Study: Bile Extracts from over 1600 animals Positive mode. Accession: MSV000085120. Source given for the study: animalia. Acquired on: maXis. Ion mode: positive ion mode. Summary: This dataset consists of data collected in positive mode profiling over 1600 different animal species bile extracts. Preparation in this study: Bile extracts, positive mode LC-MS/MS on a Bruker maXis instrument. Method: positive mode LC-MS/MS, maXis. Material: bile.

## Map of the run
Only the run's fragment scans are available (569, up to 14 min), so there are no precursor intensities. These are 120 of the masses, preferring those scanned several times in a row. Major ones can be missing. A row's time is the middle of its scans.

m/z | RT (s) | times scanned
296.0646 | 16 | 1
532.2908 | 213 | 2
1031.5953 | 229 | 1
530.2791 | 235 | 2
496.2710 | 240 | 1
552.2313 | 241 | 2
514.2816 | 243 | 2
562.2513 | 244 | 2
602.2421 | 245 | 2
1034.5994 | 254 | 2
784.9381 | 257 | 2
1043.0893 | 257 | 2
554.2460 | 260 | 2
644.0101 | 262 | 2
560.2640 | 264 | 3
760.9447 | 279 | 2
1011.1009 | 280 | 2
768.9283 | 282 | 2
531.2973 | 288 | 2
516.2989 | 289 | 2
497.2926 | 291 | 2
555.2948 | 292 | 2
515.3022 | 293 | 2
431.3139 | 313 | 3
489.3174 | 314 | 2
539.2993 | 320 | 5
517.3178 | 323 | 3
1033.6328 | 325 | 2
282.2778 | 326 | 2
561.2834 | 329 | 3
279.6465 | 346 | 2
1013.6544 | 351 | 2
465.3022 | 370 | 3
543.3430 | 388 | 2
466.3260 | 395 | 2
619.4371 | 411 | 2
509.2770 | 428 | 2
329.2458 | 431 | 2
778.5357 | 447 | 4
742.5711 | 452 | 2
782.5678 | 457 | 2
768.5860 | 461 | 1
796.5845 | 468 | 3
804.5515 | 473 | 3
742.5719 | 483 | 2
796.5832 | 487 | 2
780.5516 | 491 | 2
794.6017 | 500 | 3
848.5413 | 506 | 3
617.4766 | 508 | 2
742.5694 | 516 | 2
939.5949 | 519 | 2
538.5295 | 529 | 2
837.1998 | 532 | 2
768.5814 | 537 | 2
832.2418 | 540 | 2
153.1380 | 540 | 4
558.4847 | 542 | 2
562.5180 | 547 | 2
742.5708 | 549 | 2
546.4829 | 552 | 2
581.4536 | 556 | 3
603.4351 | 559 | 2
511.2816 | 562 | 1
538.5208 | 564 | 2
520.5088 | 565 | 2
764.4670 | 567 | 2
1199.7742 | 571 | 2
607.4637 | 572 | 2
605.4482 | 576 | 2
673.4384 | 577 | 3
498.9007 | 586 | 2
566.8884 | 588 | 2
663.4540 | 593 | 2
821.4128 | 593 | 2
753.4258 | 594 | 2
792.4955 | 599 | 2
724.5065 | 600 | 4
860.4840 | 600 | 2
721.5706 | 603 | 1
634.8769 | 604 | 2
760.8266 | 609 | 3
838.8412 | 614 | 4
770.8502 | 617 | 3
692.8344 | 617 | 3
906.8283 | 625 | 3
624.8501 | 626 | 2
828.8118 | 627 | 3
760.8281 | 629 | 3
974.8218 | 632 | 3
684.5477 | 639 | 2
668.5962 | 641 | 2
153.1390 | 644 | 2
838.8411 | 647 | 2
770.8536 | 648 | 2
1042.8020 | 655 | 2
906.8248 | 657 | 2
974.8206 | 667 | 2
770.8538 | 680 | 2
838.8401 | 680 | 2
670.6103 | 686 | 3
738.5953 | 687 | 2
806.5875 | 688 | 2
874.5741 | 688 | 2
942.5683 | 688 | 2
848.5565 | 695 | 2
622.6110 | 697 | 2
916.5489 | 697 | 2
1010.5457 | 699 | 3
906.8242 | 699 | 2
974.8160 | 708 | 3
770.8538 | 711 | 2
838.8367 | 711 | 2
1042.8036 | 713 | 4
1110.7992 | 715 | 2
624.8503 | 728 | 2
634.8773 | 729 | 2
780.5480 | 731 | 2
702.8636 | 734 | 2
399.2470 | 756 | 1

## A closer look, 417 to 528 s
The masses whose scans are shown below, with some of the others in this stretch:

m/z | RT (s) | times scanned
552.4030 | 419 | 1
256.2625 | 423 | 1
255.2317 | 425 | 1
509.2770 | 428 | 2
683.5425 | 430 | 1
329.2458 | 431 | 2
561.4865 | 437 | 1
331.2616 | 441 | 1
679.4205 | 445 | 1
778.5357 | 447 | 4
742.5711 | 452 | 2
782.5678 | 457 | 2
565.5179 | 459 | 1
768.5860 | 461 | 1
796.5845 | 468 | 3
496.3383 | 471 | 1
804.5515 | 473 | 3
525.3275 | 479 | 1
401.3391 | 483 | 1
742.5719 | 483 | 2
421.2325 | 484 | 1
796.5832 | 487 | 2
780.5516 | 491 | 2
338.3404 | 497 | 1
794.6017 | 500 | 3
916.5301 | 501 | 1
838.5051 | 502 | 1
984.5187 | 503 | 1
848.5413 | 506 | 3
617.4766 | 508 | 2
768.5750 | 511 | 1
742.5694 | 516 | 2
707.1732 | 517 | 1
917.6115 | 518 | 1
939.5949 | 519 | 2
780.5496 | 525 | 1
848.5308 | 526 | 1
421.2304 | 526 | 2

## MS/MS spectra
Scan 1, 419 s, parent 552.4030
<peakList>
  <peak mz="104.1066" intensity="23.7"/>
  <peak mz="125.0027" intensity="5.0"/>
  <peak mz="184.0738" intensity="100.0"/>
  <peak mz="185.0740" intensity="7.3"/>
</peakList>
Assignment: LPC 20:0, C28H58NO7P, [M+H]+; lysophosphatidylcholine by its class-specific fragments. Branching and the place of the chain on the backbone are not determined.
Fragment ions: m/z 104.1066 C5H14NO+

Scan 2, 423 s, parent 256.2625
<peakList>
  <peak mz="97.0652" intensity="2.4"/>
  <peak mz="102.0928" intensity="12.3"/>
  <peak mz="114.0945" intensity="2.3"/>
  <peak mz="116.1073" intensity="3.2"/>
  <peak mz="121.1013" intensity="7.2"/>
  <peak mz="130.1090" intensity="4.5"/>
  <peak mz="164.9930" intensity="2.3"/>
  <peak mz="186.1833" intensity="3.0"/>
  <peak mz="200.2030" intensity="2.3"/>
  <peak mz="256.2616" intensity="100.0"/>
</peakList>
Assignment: Best ion formula, uncertain: C16H34NO+.
Structure candidates for C16H33NO [M+H]+, most likely first: N-(9-methyldecyl)pentanamide, CCCCC(=O)NCCCCCCCCC(C)C (0.16); N,N-dimethyltetradecanamide, CCCCCCCCCCCCCC(=O)N(C)C (0.05); something else (0.79)
Fragment ions: m/z 97.0652 C6H9O+; m/z 102.0928 C5H12NO+; m/z 116.1073 C6H14NO+; m/z 121.1013 C9H13+; m/z 186.1833 C11H24NO+; m/z 200.2030 C12H26NO+; m/z 256.2616 C16H34NO+ (precursor)

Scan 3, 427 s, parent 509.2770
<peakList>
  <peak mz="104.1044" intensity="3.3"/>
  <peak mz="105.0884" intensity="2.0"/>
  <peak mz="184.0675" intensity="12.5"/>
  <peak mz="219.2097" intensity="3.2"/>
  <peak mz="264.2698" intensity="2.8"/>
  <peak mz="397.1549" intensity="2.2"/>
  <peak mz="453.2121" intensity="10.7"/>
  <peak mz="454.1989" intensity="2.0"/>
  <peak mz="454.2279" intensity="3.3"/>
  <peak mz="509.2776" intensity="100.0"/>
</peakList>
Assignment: Best ion formula, uncertain: C29H43NaO4P+. Another ion of the same compound would help confirm this.

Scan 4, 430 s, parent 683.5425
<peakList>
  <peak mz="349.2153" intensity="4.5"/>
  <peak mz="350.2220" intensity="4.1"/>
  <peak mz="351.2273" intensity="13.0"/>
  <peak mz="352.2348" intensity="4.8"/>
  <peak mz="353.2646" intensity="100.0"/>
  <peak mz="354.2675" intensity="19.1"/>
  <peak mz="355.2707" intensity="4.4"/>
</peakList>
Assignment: Ion formula C38H76NaO8+; adduct and structure open.

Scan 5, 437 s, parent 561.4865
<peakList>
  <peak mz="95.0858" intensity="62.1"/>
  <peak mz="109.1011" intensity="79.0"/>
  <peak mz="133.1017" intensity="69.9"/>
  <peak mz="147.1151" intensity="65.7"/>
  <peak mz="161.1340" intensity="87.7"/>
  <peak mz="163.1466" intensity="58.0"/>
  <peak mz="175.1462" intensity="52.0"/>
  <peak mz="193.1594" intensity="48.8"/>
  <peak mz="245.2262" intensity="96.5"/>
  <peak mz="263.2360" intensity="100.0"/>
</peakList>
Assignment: Ion formula C36H65O4+; adduct and structure open. Likely class: Fatty Acyls.
Fragment ions: m/z 95.0858 C7H11+; m/z 109.1011 C8H13+; m/z 133.1017 C10H13+; m/z 147.1151 C11H15+; m/z 161.1340 C12H17+; m/z 163.1466 C12H19+; m/z 175.1462 C13H19+; m/z 193.1594 C13H21O+; m/z 245.2262 C18H29+; m/z 263.2360 C18H31O+

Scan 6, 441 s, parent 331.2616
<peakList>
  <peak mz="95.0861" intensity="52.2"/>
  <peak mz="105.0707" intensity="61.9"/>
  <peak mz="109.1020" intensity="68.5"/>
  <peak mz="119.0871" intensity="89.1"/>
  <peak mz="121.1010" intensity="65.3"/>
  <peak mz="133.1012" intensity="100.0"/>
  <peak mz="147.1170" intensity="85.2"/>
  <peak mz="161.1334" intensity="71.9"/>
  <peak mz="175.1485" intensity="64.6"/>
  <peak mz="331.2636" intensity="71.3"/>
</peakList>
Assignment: Ion formula C22H35O2+; adduct and structure open.
Fragment ions: m/z 95.0861 C7H11+; m/z 105.0707 C8H9+; m/z 109.1020 C8H13+; m/z 119.0871 C9H11+; m/z 121.1010 C9H13+; m/z 133.1012 C10H13+; m/z 147.1170 C11H15+; m/z 161.1334 C12H17+; m/z 175.1485 C13H19+; m/z 331.2636 C22H35O2+ (precursor)

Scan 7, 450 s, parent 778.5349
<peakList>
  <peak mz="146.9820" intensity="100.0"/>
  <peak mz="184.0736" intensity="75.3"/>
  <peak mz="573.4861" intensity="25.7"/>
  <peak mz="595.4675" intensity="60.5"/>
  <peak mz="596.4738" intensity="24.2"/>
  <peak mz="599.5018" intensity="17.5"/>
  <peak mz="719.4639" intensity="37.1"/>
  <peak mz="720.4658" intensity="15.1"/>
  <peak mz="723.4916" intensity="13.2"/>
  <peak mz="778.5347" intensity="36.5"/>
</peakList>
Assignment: Ion formula C44H77NO8P+; adduct and structure open. Likely class: Glycerophospholipids.
Fragment ions: m/z 719.4639 C41H68O8P+; m/z 723.4916 C41H72O8P+; m/z 778.5347 C44H77NO8P+ (precursor)

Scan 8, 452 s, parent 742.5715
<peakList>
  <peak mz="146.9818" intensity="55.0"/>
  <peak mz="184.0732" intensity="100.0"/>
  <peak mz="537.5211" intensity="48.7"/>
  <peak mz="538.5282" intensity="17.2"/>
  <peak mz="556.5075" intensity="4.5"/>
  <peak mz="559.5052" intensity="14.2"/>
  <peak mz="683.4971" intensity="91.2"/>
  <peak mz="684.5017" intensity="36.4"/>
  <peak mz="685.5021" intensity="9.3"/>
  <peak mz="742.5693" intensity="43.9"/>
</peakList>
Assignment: Likely the lipid PC O-34:3 (C42H80NO7P, [M+H]+).
Fragment ions: m/z 184.0732 C5H15NO4P+; m/z 538.5282 C38H68N+; m/z 556.5075 C37H66NO2+; m/z 683.4971 C39H72O7P+; m/z 742.5693 C42H81NO7P+ (precursor)

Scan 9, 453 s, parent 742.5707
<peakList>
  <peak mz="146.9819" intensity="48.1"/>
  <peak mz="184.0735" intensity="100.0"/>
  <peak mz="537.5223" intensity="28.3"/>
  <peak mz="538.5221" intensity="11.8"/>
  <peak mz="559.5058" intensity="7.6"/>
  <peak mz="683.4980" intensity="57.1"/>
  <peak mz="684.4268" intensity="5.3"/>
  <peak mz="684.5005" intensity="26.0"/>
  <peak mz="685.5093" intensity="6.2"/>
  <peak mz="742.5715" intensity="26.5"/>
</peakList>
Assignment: Likely the lipid PC O-34:3 (C42H80NO7P, [M+H]+).
Fragment ions: m/z 537.5223 C35H69O3+; m/z 538.5221 C34H68NO3+; m/z 683.4980 C39H72O7P+; m/z 685.5093 C39H74O7P+; m/z 742.5715 C42H81NO7P+ (precursor)

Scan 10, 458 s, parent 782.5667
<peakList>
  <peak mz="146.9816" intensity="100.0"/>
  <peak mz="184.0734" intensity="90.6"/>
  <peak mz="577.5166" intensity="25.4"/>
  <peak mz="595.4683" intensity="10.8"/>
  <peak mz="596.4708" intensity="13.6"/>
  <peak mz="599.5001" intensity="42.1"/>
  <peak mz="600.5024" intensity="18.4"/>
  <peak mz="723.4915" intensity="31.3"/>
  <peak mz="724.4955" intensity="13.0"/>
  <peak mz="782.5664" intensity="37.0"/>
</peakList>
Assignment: Ion formula C42H82NNaO8P+; adduct and structure open. Likely class: Glycerophospholipids.
Fragment ions: m/z 146.9816 C2H5NaO4P+; m/z 723.4915 C39H73NaO8P+; m/z 782.5664 C42H82NNaO8P+ (precursor)

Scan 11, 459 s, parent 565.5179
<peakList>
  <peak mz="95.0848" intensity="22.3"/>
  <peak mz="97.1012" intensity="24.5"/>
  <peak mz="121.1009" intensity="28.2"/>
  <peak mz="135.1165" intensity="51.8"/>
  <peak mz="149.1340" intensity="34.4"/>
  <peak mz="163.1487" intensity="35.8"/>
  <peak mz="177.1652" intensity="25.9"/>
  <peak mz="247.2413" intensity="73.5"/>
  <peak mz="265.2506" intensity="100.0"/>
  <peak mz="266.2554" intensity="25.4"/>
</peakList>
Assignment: Ion formula C36H69O4+; adduct and structure open. Likely class: Fatty Acyls.
Fragment ions: m/z 95.0848 C7H11+; m/z 97.1012 C7H13+; m/z 121.1009 C9H13+; m/z 135.1165 C10H15+; m/z 149.1340 C11H17+; m/z 163.1487 C12H19+; m/z 177.1652 C13H21+; m/z 247.2413 C18H31+; m/z 265.2506 C18H33O+

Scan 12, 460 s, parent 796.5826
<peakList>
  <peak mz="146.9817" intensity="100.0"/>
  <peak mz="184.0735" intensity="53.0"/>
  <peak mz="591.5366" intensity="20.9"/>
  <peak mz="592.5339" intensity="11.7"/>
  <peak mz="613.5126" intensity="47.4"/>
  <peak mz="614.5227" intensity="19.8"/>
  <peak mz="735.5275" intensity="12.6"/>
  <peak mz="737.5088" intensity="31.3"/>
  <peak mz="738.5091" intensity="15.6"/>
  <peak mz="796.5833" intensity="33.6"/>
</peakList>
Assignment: Best ion formula, uncertain: C45H83NO8P+. Likely class: Glycerophospholipids. This scan alone may not settle the call.
Fragment ions: m/z 591.5366 C38H71O4+; m/z 735.5275 C43H76O7P+; m/z 737.5088 C42H74O8P+; m/z 738.5091 C41H73NO8P+; m/z 796.5833 C45H83NO8P+ (precursor)

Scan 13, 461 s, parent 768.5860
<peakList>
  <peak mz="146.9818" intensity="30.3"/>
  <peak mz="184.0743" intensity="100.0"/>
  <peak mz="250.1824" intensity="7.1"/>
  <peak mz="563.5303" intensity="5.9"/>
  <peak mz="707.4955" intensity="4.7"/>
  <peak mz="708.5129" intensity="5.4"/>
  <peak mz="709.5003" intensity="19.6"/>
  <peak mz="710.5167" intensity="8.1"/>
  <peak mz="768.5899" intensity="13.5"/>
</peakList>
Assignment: Best ion formula, uncertain: C42H84NNaO7P+. Likely class: Glycerophospholipids.
Fragment ions: m/z 146.9818 C2H5NaO4P+; m/z 710.5167 C38H74NNaO7P+; m/z 768.5899 C42H84NNaO7P+ (precursor)

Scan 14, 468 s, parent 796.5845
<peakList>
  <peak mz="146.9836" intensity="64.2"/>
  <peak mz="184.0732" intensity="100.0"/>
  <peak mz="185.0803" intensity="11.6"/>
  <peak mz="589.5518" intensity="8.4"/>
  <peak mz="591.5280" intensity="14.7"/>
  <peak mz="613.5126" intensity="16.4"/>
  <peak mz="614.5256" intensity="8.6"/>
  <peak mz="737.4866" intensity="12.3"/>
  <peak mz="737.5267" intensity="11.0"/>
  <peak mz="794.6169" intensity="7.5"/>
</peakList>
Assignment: Likely formula C45H82NO8P ([M+H]+, ion C45H83NO8P+). Likely class: Glycerophospholipids.
Fragment ions: m/z 146.9836 C4H4O4P+; m/z 184.0732 C5H15NO4P+; m/z 185.0803 C9H13O4+

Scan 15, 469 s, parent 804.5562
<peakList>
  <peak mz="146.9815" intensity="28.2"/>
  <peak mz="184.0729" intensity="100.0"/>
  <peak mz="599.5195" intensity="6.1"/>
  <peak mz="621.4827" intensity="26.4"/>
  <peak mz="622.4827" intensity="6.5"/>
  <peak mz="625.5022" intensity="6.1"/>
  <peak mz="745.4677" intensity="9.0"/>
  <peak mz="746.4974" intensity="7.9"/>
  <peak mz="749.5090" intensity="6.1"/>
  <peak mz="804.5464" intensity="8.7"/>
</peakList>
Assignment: Likely the lipid PC 38:7 (C46H78NO8P, [M+H]+).
Fragment ions: m/z 184.0729 C5H15NO4P+; m/z 749.5090 C43H74O8P+; m/z 804.5464 C46H79NO8P+ (precursor)

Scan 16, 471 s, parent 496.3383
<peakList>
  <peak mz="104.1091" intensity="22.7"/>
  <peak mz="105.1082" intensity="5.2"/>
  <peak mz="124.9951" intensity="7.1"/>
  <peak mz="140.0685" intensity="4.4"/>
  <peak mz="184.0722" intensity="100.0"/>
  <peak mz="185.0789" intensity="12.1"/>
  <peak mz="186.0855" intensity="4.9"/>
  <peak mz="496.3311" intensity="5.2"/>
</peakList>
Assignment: Ion formula C24H51NO7P+; adduct and structure open. Likely class: Glycerophospholipids.
Fragment ions: m/z 184.0722 C5H15NO4P+; m/z 185.0789 C9H13O4+

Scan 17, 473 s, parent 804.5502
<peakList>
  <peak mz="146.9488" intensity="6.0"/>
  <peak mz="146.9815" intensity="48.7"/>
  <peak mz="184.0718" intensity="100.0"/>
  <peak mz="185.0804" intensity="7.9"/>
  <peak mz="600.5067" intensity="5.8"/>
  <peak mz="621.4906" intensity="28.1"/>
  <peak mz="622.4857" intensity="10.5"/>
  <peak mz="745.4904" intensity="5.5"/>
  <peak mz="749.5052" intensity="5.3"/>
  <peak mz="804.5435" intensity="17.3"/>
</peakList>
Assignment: Likely the lipid PC 38:7 (C46H78NO8P, [M+H]+).
Fragment ions: m/z 146.9488 C3O5P+; m/z 184.0718 C5H15NO4P+; m/z 185.0804 C9H13O4+; m/z 749.5052 C43H74O8P+

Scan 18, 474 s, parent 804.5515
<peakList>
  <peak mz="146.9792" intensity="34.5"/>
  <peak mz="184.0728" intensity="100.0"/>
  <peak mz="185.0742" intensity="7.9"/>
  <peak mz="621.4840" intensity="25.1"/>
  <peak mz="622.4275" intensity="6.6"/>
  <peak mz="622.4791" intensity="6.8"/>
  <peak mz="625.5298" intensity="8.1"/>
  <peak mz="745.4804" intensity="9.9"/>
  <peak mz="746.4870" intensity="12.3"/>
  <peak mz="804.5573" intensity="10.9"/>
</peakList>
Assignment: Ion formula C44H80NNaO8P+; adduct and structure open. Likely class: Glycerophospholipids.
Fragment ions: m/z 745.4804 C41H71NaO8P+; m/z 804.5573 C44H80NNaO8P+ (precursor)

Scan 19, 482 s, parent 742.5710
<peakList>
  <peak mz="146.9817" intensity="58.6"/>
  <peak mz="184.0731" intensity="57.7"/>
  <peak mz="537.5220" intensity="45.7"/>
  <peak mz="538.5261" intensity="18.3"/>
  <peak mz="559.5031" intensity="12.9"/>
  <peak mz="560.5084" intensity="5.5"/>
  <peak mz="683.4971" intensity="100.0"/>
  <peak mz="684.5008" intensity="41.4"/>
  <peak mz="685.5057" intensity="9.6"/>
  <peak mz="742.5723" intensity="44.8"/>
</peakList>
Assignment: Likely the lipid PC O-34:3 (C42H80NO7P, [M+H]+).
Fragment ions: m/z 184.0731 C5H15NO4P+; m/z 683.4971 C39H72O7P+; m/z 742.5723 C42H81NO7P+ (precursor)

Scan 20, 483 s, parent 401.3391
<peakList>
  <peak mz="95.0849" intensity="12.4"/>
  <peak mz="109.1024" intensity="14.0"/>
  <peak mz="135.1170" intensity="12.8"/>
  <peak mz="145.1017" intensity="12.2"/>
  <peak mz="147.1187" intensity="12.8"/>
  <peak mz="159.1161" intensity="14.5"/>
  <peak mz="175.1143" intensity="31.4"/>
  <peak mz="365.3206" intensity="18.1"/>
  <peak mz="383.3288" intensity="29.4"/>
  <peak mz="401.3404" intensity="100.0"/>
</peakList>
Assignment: Ion formula C27H45O2+; adduct and structure open. Likely class: Steroids and steroid derivatives.
Fragment ions: m/z 95.0849 C7H11+; m/z 109.1024 C8H13+; m/z 135.1170 C10H15+; m/z 145.1017 C11H13+; m/z 147.1187 C11H15+; m/z 159.1161 C12H15+; m/z 365.3206 C27H41+; m/z 383.3288 C27H43O+; m/z 401.3404 C27H45O2+ (precursor)

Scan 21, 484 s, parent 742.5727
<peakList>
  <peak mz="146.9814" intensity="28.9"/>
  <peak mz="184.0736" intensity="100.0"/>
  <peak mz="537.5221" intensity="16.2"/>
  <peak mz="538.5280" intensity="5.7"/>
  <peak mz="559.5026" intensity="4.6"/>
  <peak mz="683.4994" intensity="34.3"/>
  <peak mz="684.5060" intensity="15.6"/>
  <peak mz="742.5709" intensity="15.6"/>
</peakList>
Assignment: Likely the lipid PC O-34:3 (C42H80NO7P, [M+H]+).
Fragment ions: m/z 683.4994 C39H72O7P+; m/z 742.5709 C42H81NO7P+ (precursor)

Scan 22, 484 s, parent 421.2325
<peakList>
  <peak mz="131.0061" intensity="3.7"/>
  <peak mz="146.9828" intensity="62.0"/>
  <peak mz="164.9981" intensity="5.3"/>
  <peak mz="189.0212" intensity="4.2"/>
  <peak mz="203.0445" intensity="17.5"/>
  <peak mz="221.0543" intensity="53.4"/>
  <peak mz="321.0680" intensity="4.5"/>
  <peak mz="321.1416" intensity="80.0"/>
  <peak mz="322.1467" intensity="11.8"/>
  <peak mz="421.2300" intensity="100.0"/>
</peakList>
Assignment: Likely formula C18H39O7P ([M+Na]+, ion C18H39NaO7P+). Likely class: Organic phosphoric acids and derivatives.
Structure candidates for C18H39O7P [M+Na]+, most likely first: Tri(butoxyethyl)phosphate, CCCCOCCOP(=O)(OCCOCCCC)OCCOCCCC (0.17); something else (0.83)
Fragment ions: m/z 221.0543 C6H15NaO5P+; m/z 321.1416 C12H27NaO6P+; m/z 421.2300 C18H39NaO7P+ (precursor)

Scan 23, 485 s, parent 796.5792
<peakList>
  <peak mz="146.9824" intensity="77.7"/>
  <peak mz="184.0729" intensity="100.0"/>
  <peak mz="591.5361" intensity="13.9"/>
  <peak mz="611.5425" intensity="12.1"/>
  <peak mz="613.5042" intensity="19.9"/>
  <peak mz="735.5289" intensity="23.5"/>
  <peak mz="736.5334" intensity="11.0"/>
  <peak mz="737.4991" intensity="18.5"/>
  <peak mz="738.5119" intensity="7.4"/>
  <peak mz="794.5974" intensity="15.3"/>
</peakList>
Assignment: Best ion formula, uncertain: C45H83NO8P+.
Fragment ions: m/z 146.9824 C4H4O4P+; m/z 184.0729 C5H15NO4P+; m/z 591.5361 C38H71O4+; m/z 611.5425 C41H71O3+; m/z 735.5289 C43H76O7P+; m/z 738.5119 C41H73NO8P+

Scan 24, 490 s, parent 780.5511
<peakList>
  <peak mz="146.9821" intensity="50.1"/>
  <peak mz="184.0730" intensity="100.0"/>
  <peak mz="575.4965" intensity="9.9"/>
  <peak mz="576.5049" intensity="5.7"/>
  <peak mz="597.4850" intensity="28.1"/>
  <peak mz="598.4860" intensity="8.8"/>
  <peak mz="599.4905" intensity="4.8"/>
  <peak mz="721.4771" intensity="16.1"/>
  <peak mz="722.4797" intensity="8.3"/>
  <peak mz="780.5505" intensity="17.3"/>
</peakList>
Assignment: Best ion formula, uncertain: C42H80NNaO8P+. Likely class: Glycerophospholipids.
Fragment ions: m/z 146.9821 C2H5NaO4P+; m/z 721.4771 C39H71NaO8P+; m/z 722.4797 C38H70NNaO8P+; m/z 780.5505 C42H80NNaO8P+ (precursor)

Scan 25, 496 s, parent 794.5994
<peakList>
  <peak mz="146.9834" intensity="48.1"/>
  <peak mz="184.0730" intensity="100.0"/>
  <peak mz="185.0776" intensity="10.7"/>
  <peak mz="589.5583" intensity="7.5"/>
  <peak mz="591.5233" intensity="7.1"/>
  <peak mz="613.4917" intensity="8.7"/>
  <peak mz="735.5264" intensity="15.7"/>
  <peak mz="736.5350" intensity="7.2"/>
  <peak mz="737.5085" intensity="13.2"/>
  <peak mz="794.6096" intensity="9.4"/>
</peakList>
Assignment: Likely the lipid PC O-38:5 (C46H84NO7P, [M+H]+).
Fragment ions: m/z 146.9834 C4H4O4P+; m/z 184.0730 C5H15NO4P+; m/z 589.5583 C39H73O3+; m/z 735.5264 C43H76O7P+; m/z 736.5350 C42H75NO7P+; m/z 794.6096 C46H85NO7P+ (precursor)

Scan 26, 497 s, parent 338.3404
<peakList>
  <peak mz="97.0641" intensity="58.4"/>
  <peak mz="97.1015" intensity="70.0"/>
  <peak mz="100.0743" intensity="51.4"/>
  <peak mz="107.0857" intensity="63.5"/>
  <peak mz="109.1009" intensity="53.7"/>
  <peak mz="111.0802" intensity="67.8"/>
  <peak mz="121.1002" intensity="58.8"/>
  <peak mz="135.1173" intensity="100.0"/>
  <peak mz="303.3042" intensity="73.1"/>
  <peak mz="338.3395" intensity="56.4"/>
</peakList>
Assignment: [M+H]+ of FA 22:1 amide, C22H43NO.
Fragment ions: m/z 97.0641 C6H9O+; m/z 97.1015 C7H13+; m/z 100.0743 C5H10NO+; m/z 107.0857 C8H11+; m/z 109.1009 C8H13+; m/z 111.0802 C7H11O+; m/z 121.1002 C9H13+; m/z 135.1173 C10H15+; m/z 303.3042 C22H39+; m/z 338.3395 C22H44NO+ (precursor)

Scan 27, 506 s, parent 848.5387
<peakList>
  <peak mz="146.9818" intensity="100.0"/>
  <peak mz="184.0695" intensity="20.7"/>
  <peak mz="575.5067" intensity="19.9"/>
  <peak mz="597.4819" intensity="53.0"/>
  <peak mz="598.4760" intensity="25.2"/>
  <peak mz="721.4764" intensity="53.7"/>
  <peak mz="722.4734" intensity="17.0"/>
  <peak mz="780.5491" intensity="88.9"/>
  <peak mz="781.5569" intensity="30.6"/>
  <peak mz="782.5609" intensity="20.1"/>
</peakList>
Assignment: Best ion formula, uncertain: C45H80NNaO10P+. Another ion of the same compound would help confirm this.
Fragment ions: m/z 146.9818 C2H5NaO4P+

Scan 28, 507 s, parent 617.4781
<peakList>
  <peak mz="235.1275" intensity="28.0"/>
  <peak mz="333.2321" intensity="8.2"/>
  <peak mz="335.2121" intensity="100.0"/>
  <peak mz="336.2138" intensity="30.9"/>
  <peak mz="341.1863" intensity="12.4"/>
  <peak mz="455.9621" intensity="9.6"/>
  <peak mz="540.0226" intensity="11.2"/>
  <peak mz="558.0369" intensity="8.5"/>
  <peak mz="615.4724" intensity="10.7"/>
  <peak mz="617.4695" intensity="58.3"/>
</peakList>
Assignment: Best ion formula, uncertain: C36H66NaO6+. This scan alone may not settle the call. Some main peaks are unassigned, so the spectrum may be mixed.

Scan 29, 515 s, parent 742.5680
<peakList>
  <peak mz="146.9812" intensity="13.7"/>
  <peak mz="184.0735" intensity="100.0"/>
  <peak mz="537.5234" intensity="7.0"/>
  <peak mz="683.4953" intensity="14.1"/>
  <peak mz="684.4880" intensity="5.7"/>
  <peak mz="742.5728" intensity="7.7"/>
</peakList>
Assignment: Likely the lipid PC O-34:3 (C42H80NO7P, [M+H]+).
Fragment ions: m/z 537.5234 C35H69O3+; m/z 683.4953 C39H72O7P+; m/z 684.4880 C38H71NO7P+; m/z 742.5728 C42H81NO7P+ (precursor)

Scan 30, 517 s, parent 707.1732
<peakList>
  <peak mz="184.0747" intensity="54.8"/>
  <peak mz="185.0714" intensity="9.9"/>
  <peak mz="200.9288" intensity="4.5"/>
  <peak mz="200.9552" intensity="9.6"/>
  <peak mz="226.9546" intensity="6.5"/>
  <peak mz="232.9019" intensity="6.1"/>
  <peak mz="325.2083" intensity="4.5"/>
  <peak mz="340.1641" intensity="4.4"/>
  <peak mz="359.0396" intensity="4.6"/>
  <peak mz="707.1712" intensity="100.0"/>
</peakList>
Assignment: Likely siloxane background ion. This scan alone may not settle the call.

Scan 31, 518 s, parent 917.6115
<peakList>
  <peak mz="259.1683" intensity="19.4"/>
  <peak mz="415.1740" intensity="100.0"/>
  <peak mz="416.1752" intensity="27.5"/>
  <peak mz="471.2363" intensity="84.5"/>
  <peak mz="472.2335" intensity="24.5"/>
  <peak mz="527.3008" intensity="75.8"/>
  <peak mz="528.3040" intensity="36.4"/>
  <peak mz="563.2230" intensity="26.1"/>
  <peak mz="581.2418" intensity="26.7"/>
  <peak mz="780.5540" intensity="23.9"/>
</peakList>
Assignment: [M+H]+ of C56H84O10; best candidate, uncertain: CC(C)(C)c1cc(CCC(=O)OCC(CO)(COC(=O)CCc2cc(C(C)(C)C)c(O)c(C(C)(C)C)c2)COC(=O)CCc2cc(C(C)(C)C)c(O)c(C(C)(C)C)c2)cc(C(C)(C)C)c1O. This scan alone may not settle the call.
Structure candidates for C56H84O10 [M+H]+, most likely first: CC(C)(C)c1cc(CCC(=O)OCC(CO)(COC(=O)CCc2cc(C(C)(C)C)c(O)c(C(C)(C)C)c2)COC(=O)CCc2cc(C(C)(C)C)c(O)c(C(C)(C)C)c2)cc(C(C)(C)C)c1O (0.67); something else (0.33)
Fragment ions: m/z 259.1683 C17H23O2+; m/z 527.3008 C31H43O7+; m/z 563.2230 C32H35O9+; m/z 581.2418 C32H37O10+

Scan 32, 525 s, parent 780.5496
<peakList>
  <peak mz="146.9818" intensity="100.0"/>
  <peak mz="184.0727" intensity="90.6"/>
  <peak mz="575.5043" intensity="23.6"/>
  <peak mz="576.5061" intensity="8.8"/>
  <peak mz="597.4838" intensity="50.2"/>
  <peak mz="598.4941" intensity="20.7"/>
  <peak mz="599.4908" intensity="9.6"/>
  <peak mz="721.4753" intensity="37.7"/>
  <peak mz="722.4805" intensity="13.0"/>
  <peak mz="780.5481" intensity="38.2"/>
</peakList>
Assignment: Ion formula C42H80NNaO8P+; adduct and structure open. Likely class: Glycerophospholipids.
Fragment ions: m/z 146.9818 C2H5NaO4P+; m/z 721.4753 C39H71NaO8P+; m/z 780.5481 C42H80NNaO8P+ (precursor)

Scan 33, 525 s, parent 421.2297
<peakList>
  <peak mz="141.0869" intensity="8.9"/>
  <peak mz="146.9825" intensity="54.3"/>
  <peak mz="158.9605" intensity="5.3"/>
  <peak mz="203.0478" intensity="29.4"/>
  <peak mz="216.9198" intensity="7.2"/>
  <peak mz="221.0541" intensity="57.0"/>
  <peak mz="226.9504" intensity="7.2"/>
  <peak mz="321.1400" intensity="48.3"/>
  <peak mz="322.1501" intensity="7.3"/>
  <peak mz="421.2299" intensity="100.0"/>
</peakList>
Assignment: Likely formula C18H39O7P ([M+Na]+, ion C18H39NaO7P+). Likely class: Organic phosphoric acids and derivatives.
Structure candidates for C18H39O7P [M+Na]+, most likely first: Tri(butoxyethyl)phosphate, CCCCOCCOP(=O)(OCCOCCCC)OCCOCCCC (0.17); something else (0.83)
Fragment ions: m/z 141.0869 C6H14NaO2+; m/z 221.0541 C6H15NaO5P+; m/z 321.1400 C12H27NaO6P+; m/z 421.2299 C18H39NaO7P+ (precursor)

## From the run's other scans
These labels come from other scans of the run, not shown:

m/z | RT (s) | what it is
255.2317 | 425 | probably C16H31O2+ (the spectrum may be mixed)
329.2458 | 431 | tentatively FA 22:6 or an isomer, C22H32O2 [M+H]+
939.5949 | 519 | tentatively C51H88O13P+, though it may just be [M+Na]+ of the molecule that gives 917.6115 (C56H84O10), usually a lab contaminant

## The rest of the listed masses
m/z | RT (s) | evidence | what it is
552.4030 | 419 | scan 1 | LPC 20:0, C28H58NO7P [M+H]+
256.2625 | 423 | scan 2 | tentatively C16H34NO+
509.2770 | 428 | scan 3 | tentatively C29H43NaO4P+
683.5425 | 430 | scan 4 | C38H76NaO8+
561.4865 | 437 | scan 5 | C36H65O4+
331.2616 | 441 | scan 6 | C22H35O2+
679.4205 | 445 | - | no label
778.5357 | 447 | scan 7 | C44H77NO8P+
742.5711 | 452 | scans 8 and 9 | likely PC O-34:3, C42H80NO7P [M+H]+
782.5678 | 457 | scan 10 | C42H82NNaO8P+
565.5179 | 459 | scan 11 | C36H69O4+
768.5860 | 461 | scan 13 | tentatively C42H84NNaO7P+
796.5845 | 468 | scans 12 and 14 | probably C45H82NO8P [M+H]+
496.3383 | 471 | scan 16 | C24H51NO7P+
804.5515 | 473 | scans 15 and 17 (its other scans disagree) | likely PC 38:7, C46H78NO8P [M+H]+
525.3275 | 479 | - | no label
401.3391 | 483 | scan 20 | C27H45O2+
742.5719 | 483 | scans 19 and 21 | likely PC O-34:3, C42H80NO7P [M+H]+
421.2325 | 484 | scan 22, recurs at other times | probably C18H39O7P [M+Na]+ (perhaps background, or a peak's tail)
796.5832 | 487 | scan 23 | tentatively C45H83NO8P+
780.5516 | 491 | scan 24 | tentatively C42H80NNaO8P+
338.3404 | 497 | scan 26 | FA 22:1 amide, C22H43NO [M+H]+, usually a lab contaminant
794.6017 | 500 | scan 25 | likely PC O-38:5, C46H84NO7P [M+H]+
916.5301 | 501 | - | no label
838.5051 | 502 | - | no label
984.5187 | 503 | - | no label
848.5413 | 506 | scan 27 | tentatively C45H80NNaO10P+
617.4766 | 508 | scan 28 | tentatively C36H66NaO6+ (the spectrum may be mixed)
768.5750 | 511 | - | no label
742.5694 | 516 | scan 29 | likely PC O-34:3, C42H80NO7P [M+H]+
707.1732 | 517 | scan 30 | probably a siloxane background ion
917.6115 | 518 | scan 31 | tentatively CC(C)(C)c1cc(CCC(=O)OCC(CO)(COC(=O)CCc2cc(C(C)(C)C)c(O)c(C(C)(C)C)c2)COC(=O)CCc2cc(C(C)(C)C)c(O)c(C(C)(C)C)c2)cc(C(C)(C)C)c1O, C56H84O10 [M+H]+, usually a lab contaminant
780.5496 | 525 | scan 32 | C42H80NNaO8P+
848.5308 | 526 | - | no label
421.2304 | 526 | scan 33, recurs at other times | probably C18H39O7P [M+Na]+ (perhaps background, or a peak's tail)